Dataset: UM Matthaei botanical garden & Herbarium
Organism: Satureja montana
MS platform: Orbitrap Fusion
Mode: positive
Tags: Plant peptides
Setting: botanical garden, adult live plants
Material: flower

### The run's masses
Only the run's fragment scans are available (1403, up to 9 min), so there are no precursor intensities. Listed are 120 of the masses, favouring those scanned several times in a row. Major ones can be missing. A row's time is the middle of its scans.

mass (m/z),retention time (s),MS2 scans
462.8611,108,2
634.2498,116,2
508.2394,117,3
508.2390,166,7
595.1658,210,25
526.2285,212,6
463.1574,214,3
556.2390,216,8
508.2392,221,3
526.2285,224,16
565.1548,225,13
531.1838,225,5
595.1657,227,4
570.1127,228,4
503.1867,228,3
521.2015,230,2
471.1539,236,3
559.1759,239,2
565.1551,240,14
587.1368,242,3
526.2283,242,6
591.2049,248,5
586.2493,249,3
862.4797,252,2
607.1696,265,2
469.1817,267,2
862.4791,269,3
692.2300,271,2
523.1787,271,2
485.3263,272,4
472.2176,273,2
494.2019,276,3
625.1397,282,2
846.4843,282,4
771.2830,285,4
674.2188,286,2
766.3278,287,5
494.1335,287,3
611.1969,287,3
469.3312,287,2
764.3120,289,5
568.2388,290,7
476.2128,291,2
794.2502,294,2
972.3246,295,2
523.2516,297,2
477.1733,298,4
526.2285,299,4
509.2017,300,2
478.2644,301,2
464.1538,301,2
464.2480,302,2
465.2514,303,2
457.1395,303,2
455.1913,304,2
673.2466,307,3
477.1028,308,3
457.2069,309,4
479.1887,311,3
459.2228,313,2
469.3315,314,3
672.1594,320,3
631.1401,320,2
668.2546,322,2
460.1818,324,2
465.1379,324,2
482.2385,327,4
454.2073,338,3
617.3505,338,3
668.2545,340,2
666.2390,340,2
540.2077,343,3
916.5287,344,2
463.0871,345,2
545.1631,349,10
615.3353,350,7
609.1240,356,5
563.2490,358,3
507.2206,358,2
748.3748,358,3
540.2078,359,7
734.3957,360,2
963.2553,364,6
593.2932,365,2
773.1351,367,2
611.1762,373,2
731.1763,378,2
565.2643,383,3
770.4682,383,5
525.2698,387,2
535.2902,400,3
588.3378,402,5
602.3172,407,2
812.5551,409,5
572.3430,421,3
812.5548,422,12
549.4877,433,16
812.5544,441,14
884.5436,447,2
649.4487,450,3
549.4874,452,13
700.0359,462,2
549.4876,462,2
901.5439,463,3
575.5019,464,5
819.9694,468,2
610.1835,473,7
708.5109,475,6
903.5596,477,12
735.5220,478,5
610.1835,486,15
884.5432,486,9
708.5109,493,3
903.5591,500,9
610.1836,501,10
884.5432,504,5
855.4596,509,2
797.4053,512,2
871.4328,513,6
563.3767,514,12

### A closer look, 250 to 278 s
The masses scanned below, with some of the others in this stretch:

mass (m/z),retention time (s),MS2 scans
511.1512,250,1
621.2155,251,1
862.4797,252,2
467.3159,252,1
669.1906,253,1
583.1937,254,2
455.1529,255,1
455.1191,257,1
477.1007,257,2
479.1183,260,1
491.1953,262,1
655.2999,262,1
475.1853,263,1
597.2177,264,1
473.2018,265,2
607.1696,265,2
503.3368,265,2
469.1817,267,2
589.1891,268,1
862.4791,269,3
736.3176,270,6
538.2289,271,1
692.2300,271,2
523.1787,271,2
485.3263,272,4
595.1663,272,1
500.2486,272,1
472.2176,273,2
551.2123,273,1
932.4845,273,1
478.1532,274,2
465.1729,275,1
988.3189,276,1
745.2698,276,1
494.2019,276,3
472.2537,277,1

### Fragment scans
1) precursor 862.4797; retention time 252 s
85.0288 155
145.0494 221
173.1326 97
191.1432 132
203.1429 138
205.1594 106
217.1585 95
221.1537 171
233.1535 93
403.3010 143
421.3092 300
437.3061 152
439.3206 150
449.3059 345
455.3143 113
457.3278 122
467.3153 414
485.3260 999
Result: Ion C42H72NO17+, likely [M+NH4]+ of C42H68O17; structure open.
Possible structures for C42H68O17 [M+NH4]+ (probability): 18% CC1(C)CCC2(C(=O)O)C(O)CC3(C)C(=CCC4C5(C)CC(O)C(OC6OC(CO)C(O)C(O)C6OC6OC(CO)C(O)C(O)C6O)C(CO)(CO)C5CCC43C)C2C1; 82% not listed
Peak formulas, by exact mass: m/z 85.0288 C4H5O2+; m/z 145.0494 C6H9O4+; m/z 173.1326 C13H17+; m/z 191.1432 C13H19O+; m/z 203.1429 C14H19O+; m/z 205.1594 C14H21O+; m/z 217.1585 C15H21O+; m/z 221.1537 C14H21O2+; m/z 233.1535 C15H21O2+; m/z 403.3010 C29H39O+; m/z 421.3092 C29H41O2+; m/z 437.3061 C29H41O3+; m/z 439.3206 C29H43O3+; m/z 449.3059 C30H41O3+; m/z 455.3143 C29H43O4+; m/z 467.3153 C30H43O4+; m/z 485.3260 C30H45O5+

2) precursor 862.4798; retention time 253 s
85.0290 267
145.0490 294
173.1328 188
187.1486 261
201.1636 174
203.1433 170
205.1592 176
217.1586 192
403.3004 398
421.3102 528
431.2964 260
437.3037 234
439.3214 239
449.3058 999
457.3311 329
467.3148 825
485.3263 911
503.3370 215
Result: Ion C42H72NO17+, likely [M+NH4]+ of C42H68O17; structure open.
Possible structures for C42H68O17 [M+NH4]+ (probability): 18% CC1(C)CCC2(C(=O)O)C(O)CC3(C)C(=CCC4C5(C)CC(O)C(OC6OC(CO)C(O)C(O)C6OC6OC(CO)C(O)C(O)C6O)C(CO)(CO)C5CCC43C)C2C1; 82% not listed
Peak formulas, by exact mass: m/z 85.0290 C4H5O2+; m/z 145.0490 C6H9O4+; m/z 173.1328 C13H17+; m/z 187.1486 C14H19+; m/z 201.1636 C15H21+; m/z 203.1433 C14H19O+; m/z 205.1592 C14H21O+; m/z 217.1586 C15H21O+; m/z 403.3004 C29H39O+; m/z 421.3102 C29H41O2+; m/z 431.2964 C30H39O2+; m/z 437.3037 C29H41O3+; m/z 439.3214 C29H43O3+; m/z 449.3058 C30H41O3+; m/z 457.3311 C29H45O4+; m/z 467.3148 C30H43O4+; m/z 485.3263 C30H45O5+; m/z 503.3370 C30H47O6+

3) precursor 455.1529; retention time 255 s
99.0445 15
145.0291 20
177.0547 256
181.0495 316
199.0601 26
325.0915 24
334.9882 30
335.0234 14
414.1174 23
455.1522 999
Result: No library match. Ranked ion formulas (unconfirmed): C21H27O11+ 0.17.

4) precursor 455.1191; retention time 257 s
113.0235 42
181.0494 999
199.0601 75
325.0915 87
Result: [M+H]+ of C20H22O12; a weak lead is COc1cc(C(=O)OCC2OC(Oc3coccc3=O)C(O)C(O)C2O)cc(OC)c1O or something close to it.
Possible structures for C20H22O12 [M+H]+ (probability): 41% COc1cc(C(=O)OCC2OC(Oc3coccc3=O)C(O)C(O)C2O)cc(OC)c1O; 59% not listed
Peak formulas, by exact mass: m/z 113.0235 C5H5O3+; m/z 181.0494 C9H9O4+; m/z 199.0601 C9H11O5+; m/z 325.0915 C15H17O8+

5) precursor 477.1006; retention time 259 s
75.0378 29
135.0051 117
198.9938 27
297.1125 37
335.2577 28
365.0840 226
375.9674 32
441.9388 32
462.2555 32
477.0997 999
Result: Comes out with scan 4, and together they fit one molecule, C20H22O12, as [M+H]+ there and [M+Na]+ here. [M+Na]+ of C20H22O12; a weak lead is COc1cc(C(=O)OCC2OC(Oc3coccc3=O)C(O)C(O)C2O)cc(OC)c1O or something close to it.
Possible structures for C20H22O12 [M+Na]+ (probability): 41% COc1cc(C(=O)OCC2OC(Oc3coccc3=O)C(O)C(O)C2O)cc(OC)c1O; 59% not listed
Peak formulas, by exact mass: m/z 135.0051 C5H4NaO3+; m/z 297.1125 C18H17O4+; m/z 365.0840 C15H18NaO9+; m/z 477.0997 precursor

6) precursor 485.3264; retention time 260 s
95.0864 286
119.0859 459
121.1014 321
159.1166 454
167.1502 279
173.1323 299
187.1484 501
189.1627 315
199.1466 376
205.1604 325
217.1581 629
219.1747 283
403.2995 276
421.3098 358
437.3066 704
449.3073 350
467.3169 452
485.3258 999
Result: Ion formula C30H45O5+; adduct and structure open.
Possible structures for C30H44O5 [M+H]+ (probability): 9% CC1(C(=O)O)CC(=O)C2(C)CCC3(C)C(=CCC4C5(C)CCC(=O)C(C)(CO)C5CCC43C)C2C1; 4% CC1CCC2(C(=O)O)CCC3(C)C(=CCC4C5(C)C(C=O)=CC(C)(CO)C5CCC43C)C2C1(C)O; 3% C=C1C2C3=CCC4C5(C)CC(O)C(O)C(C)(CO)C5CCC4(C)C3(C)CCC23CCC1(C)OC3=O; 84% not listed
Peak formulas, by exact mass: m/z 95.0864 C7H11+; m/z 119.0859 C9H11+; m/z 121.1014 C9H13+; m/z 159.1166 C12H15+; m/z 173.1323 C13H17+; m/z 187.1484 C14H19+; m/z 217.1581 C15H21O+; m/z 219.1747 C15H23O+; m/z 403.2995 C29H39O+; m/z 421.3098 C29H41O2+ (CH2O2 + H2O lost); m/z 437.3066 C29H41O3+ (CH4O2 lost); m/z 467.3169 C30H43O4+ (H2O lost); m/z 485.3258 precursor

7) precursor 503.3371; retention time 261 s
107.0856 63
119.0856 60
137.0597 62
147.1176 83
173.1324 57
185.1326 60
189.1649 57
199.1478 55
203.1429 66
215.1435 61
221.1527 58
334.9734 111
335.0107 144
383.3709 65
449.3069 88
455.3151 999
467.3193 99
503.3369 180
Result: Ion formula C30H47O6+; adduct and structure open.
Peak formulas, by exact mass: m/z 107.0856 C8H11+; m/z 119.0856 C9H11+; m/z 137.0597 C8H9O2+; m/z 147.1176 C11H15+; m/z 173.1324 C13H17+; m/z 185.1326 C14H17+; m/z 199.1478 C15H19+; m/z 203.1429 C14H19O+; m/z 215.1435 C15H19O+; m/z 221.1527 C14H21O2+; m/z 449.3069 C30H41O3+ (3 H2O lost); m/z 455.3151 C29H43O4+ (CH4O2 lost); m/z 503.3369 precursor

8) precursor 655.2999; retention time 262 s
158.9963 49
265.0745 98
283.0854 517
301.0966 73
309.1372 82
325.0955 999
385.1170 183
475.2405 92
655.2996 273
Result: Best ion formula, uncertain: C32H47O14+. This scan alone may not settle the call. Much of the strong signal is not assigned to this ion.

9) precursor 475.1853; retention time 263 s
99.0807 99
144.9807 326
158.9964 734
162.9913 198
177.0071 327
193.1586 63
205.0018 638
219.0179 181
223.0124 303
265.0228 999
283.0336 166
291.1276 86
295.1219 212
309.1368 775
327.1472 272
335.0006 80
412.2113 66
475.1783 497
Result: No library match. Ranked ion formulas (unconfirmed): C18H37O10P2+ 0.22. Mass differences fit C6H12O6 to 295.1219. Low-mass fragments fit 99.0807 C6H11O+.

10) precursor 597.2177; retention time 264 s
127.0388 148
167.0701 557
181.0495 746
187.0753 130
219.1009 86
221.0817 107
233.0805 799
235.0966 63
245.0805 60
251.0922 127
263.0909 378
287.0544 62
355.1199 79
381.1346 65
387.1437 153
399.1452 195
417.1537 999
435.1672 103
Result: [M+H]+ of C28H36O14; a weak lead is COc1cc(C(=O)C2COC(c3cc(OC)c(OC4OC(CO)C(O)C(O)C4O)c(OC)c3)C2CO)cc(OC)c1O or something close to it.
Peak formulas, by exact mass: m/z 127.0388 C6H7O3+; m/z 167.0701 C9H11O3+; m/z 181.0495 C9H9O4+; m/z 187.0753 C12H11O2+; m/z 219.1009 C13H15O3+; m/z 221.0817 C12H13O4+; m/z 233.0805 C13H13O4+; m/z 235.0966 C13H15O4+; m/z 245.0805 C14H13O4+; m/z 251.0922 C13H15O5+; m/z 263.0909 C14H15O5+; m/z 287.0544 C15H11O6+; m/z 387.1437 C21H23O7+; m/z 399.1452 C22H23O7+; m/z 417.1537 C22H25O8+

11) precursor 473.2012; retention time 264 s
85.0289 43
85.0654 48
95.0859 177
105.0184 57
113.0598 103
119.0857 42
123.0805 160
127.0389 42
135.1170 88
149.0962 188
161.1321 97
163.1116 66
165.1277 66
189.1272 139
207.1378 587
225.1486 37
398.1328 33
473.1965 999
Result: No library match. Ranked ion formulas (unconfirmed): C22H33O11+ 0.87. If right, neutral C22H32O11, [M+H]+. Assuming C22H33O11+: fragment formulas: 225.1486 C13H21O3+, 207.1378 C13H19O2+, 189.1272 C13H17O+, 165.1277 C11H17O+, 163.1116 C11H15O+, 161.1321 C12H17+, 149.0962 C10H13O+, 135.1170 C10H15+, 127.0389 C6H7O3+, 123.0805 C8H11O+, 119.0857 C9H11+, 113.0598 C6H9O2+, 105.0184 C3H5O4+, 95.0859 C7H11+, 85.0654 C5H9O+, 85.0289 C4H5O2+. Mass differences fit C12H20O10 to 149.0962.

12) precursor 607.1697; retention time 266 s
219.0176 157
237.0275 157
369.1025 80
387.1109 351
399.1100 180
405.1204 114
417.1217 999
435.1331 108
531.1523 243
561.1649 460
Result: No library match. Ranked ion formulas (unconfirmed): C32H28N2NaO9+ 0.39. Mass differences fit CH2O2 to 561.1649.

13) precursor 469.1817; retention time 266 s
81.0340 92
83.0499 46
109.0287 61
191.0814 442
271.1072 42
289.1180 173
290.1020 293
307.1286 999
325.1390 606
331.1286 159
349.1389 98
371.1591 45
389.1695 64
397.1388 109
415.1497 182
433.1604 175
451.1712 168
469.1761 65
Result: Best ion formula, uncertain: C21H29N2O10+.
Peak formulas, by exact mass: m/z 81.0340 C5H5O+; m/z 83.0499 C5H7O+; m/z 109.0287 C6H5O2+; m/z 191.0814 C10H11N2O2+; m/z 271.1072 C15H15N2O3+; m/z 289.1180 C15H17N2O4+; m/z 290.1020 C15H16NO5+; m/z 307.1286 C15H19N2O5+; m/z 325.1390 C15H21N2O6+; m/z 331.1286 C17H19N2O5+; m/z 349.1389 C17H21N2O6+; m/z 371.1591 C20H23N2O5+; m/z 389.1695 C20H25N2O6+ (CH4O4 lost); m/z 397.1388 C21H21N2O6+; m/z 415.1497 C21H23N2O7+ (3 H2O lost); m/z 433.1604 C21H25N2O8+ (2 H2O lost); m/z 451.1712 C21H27N2O9+ (H2O lost); m/z 469.1761 precursor

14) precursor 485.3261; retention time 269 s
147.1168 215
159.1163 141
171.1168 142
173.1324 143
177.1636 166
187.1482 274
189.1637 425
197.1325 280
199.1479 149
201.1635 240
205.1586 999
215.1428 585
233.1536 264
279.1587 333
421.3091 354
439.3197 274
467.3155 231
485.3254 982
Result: Ion formula C30H45O5+; adduct and structure open.
Peak formulas, by exact mass: m/z 147.1168 C11H15+; m/z 159.1163 C12H15+; m/z 171.1168 C13H15+; m/z 173.1324 C13H17+; m/z 177.1636 C13H21+; m/z 187.1482 C14H19+; m/z 189.1637 C14H21+; m/z 197.1325 C15H17+; m/z 199.1479 C15H19+; m/z 201.1635 C15H21+; m/z 205.1586 C14H21O+; m/z 215.1428 C15H19O+; m/z 233.1536 C15H21O2+; m/z 279.1587 C16H23O4+; m/z 421.3091 C29H41O2+ (CH2O2 + H2O lost); m/z 439.3197 C29H43O3+ (CH2O2 lost); m/z 467.3155 C30H43O4+ (H2O lost); m/z 485.3254 precursor

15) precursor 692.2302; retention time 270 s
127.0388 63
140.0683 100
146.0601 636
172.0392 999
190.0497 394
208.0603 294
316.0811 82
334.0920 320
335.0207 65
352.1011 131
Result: Ion C34H39NNaO13+, likely [M+Na]+ of C34H39NO13; structure open. This ion alone may not settle the call.
Peak formulas, by exact mass: m/z 127.0388 C6H7O3+; m/z 140.0683 C5H11NNaO2+; m/z 146.0601 C9H8NO+; m/z 172.0392 C10H6NO2+; m/z 190.0497 C10H8NO3+; m/z 208.0603 C10H10NO4+; m/z 316.0811 C16H14NO6+; m/z 334.0920 C16H16NO7+; m/z 335.0207 C9H12NaO12+

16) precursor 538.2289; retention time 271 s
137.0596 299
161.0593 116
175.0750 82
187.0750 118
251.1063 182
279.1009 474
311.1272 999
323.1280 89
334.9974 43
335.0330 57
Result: [M+NH4]+ of C26H32O11; a weak lead is Dehydrodiconiferyl alcohol 4-O-beta-D-glucopyranoside, COc1cc(C2Oc3c(OC)cc(C=CCO)cc3C2CO)ccc1OC1OC(CO)C(O)C(O)C1O or something close to it. Class: 2-arylbenzofuran flavonoids.
Peak formulas, by exact mass: m/z 137.0596 C8H9O2+; m/z 161.0593 C10H9O2+; m/z 175.0750 C11H11O2+; m/z 187.0750 C12H11O2+; m/z 251.1063 C17H15O2+; m/z 279.1009 C18H15O3+; m/z 311.1272 C19H19O4+

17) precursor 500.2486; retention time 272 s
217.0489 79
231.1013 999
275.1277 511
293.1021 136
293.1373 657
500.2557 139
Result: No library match. Ranked ion formulas (unconfirmed): C24H38NO10+ 0.84. If right, neutral C24H34O10, [M+NH4]+. Assuming C24H38NO10+: fragment formulas: 293.1373 C16H21O5+, 293.1021 C15H17O6+, 275.1277 C16H19O4+, 231.1013 C14H15O3+, 217.0489 C12H9O4+.

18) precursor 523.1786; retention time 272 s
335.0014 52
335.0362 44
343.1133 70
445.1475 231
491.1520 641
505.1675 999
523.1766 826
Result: Ion formula C23H32NaO12+; adduct and structure open.
Peak formulas, by exact mass: m/z 335.0014 C12H8NaO10+; m/z 335.0362 C13H12NaO9+; m/z 343.1133 C17H20NaO6+; m/z 491.1520 C22H28NaO11+ (CH4O lost); m/z 505.1675 C23H30NaO11+ (H2O lost); m/z 523.1766 precursor

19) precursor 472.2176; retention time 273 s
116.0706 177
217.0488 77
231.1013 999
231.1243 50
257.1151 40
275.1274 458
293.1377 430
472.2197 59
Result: Ion C22H34NO10+, likely [M+NH4]+ of C22H30O10; structure open.
Peak formulas, by exact mass: m/z 217.0488 C12H9O4+; m/z 231.1013 C14H15O3+; m/z 275.1274 C16H19O4+; m/z 293.1377 C16H21O5+; m/z 472.2197 precursor

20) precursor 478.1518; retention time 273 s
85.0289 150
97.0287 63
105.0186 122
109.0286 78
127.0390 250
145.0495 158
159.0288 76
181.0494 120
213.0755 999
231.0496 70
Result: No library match. Ranked ion formulas (unconfirmed): C26H24NO8+ 0.10. Low-mass fragments fit 127.0390 C6H7O3+, 109.0286 C6H5O2+, 105.0186 C3H5O4+, 97.0287 C5H5O2+, 85.0289 C4H5O2+.

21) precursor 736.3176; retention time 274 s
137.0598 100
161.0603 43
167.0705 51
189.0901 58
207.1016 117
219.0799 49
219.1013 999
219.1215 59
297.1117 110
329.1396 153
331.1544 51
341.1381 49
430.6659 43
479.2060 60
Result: Ion C36H50NO15+, likely [M+NH4]+ of C36H46O15; structure open.
Peak formulas, by exact mass: m/z 137.0598 C8H9O2+; m/z 161.0603 C10H9O2+; m/z 167.0705 C9H11O3+; m/z 189.0901 C12H13O2+; m/z 207.1016 C12H15O3+; m/z 219.0799 C16H11O+; m/z 219.1013 C13H15O3+; m/z 219.1215 C10H19O5+; m/z 297.1117 C18H17O4+; m/z 329.1396 C19H21O5+; m/z 331.1544 C19H23O5+; m/z 341.1381 C20H21O5+; m/z 479.2060 C28H31O7+

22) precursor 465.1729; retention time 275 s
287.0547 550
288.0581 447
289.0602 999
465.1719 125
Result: Ion formula C21H30NaO10+; adduct and structure open. This scan alone may not settle the call.

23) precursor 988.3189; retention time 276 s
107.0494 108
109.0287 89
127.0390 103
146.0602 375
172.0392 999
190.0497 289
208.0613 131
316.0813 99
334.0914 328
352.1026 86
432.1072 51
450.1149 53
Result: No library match. Formula: undetermined. Low-mass fragments fit 127.0390 C6H7O3+, 109.0287 C6H5O2+, 107.0494 C7H7O+.

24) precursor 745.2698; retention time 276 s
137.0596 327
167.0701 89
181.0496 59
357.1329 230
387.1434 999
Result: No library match. Ranked ion formulas (unconfirmed): C37H45O16+ 0.87. If right, neutral C37H44O16, [M+H]+. Assuming C37H45O16+: fragments: 387.1434 C21H23O7+, 357.1329 C20H21O6+, 181.0496 C9H9O4+, 167.0701 C9H11O3+, 137.0596 C8H9O2+.

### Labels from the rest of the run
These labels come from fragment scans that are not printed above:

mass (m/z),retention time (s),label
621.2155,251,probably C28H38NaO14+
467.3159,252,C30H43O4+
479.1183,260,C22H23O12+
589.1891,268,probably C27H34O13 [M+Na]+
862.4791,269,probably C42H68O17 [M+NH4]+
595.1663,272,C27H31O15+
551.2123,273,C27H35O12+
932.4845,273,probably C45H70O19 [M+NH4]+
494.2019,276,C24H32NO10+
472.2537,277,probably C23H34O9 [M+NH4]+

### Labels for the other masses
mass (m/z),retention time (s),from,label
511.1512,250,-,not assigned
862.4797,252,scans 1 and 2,probably C42H68O17 [M+NH4]+
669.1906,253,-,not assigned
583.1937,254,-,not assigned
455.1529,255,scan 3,not assigned
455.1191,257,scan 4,"tentatively COc1cc(C(=O)OCC2OC(Oc3coccc3=O)C(O)C(O)C2O)cc(OC)c1O or an isomer, C20H22O12 [M+H]+"
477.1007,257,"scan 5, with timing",probably [M+Na]+ of the molecule that gives 455.1191 (C20H22O12)
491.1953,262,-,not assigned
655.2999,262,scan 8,tentatively C32H47O14+ (the spectrum may be mixed)
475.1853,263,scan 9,not assigned
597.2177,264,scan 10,"tentatively COc1cc(C(=O)C2COC(c3cc(OC)c(OC4OC(CO)C(O)C(O)C4O)c(OC)c3)C2CO)cc(OC)c1O or an isomer, C28H36O14 [M+H]+"
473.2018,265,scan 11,not assigned
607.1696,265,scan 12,not assigned
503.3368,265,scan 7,C30H47O6+
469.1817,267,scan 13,tentatively C21H29N2O10+
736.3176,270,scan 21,probably C36H46O15 [M+NH4]+
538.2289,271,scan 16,"tentatively Dehydrodiconiferyl alcohol 4-O-beta-D-glucopyranoside or an isomer, C26H32O11 [M+NH4]+"
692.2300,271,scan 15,probably C34H39NO13 [M+Na]+
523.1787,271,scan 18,C23H32NaO12+
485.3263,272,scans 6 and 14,C30H45O5+
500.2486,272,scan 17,not assigned
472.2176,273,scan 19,probably C22H30O10 [M+NH4]+
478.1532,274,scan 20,not assigned
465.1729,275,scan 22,probably C21H30NaO10+
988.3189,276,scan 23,not assigned
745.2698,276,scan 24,not assigned

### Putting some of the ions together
- At 257 s, 2 masses probably come from one molecule, tentatively COc1cc(C(=O)OCC2OC(Oc3coccc3=O)C(O)C(O)C2O)cc(OC)c1O or an isomer (C20H22O12): 455.1191 [M+H]+ and 477.1007 [M+Na]+.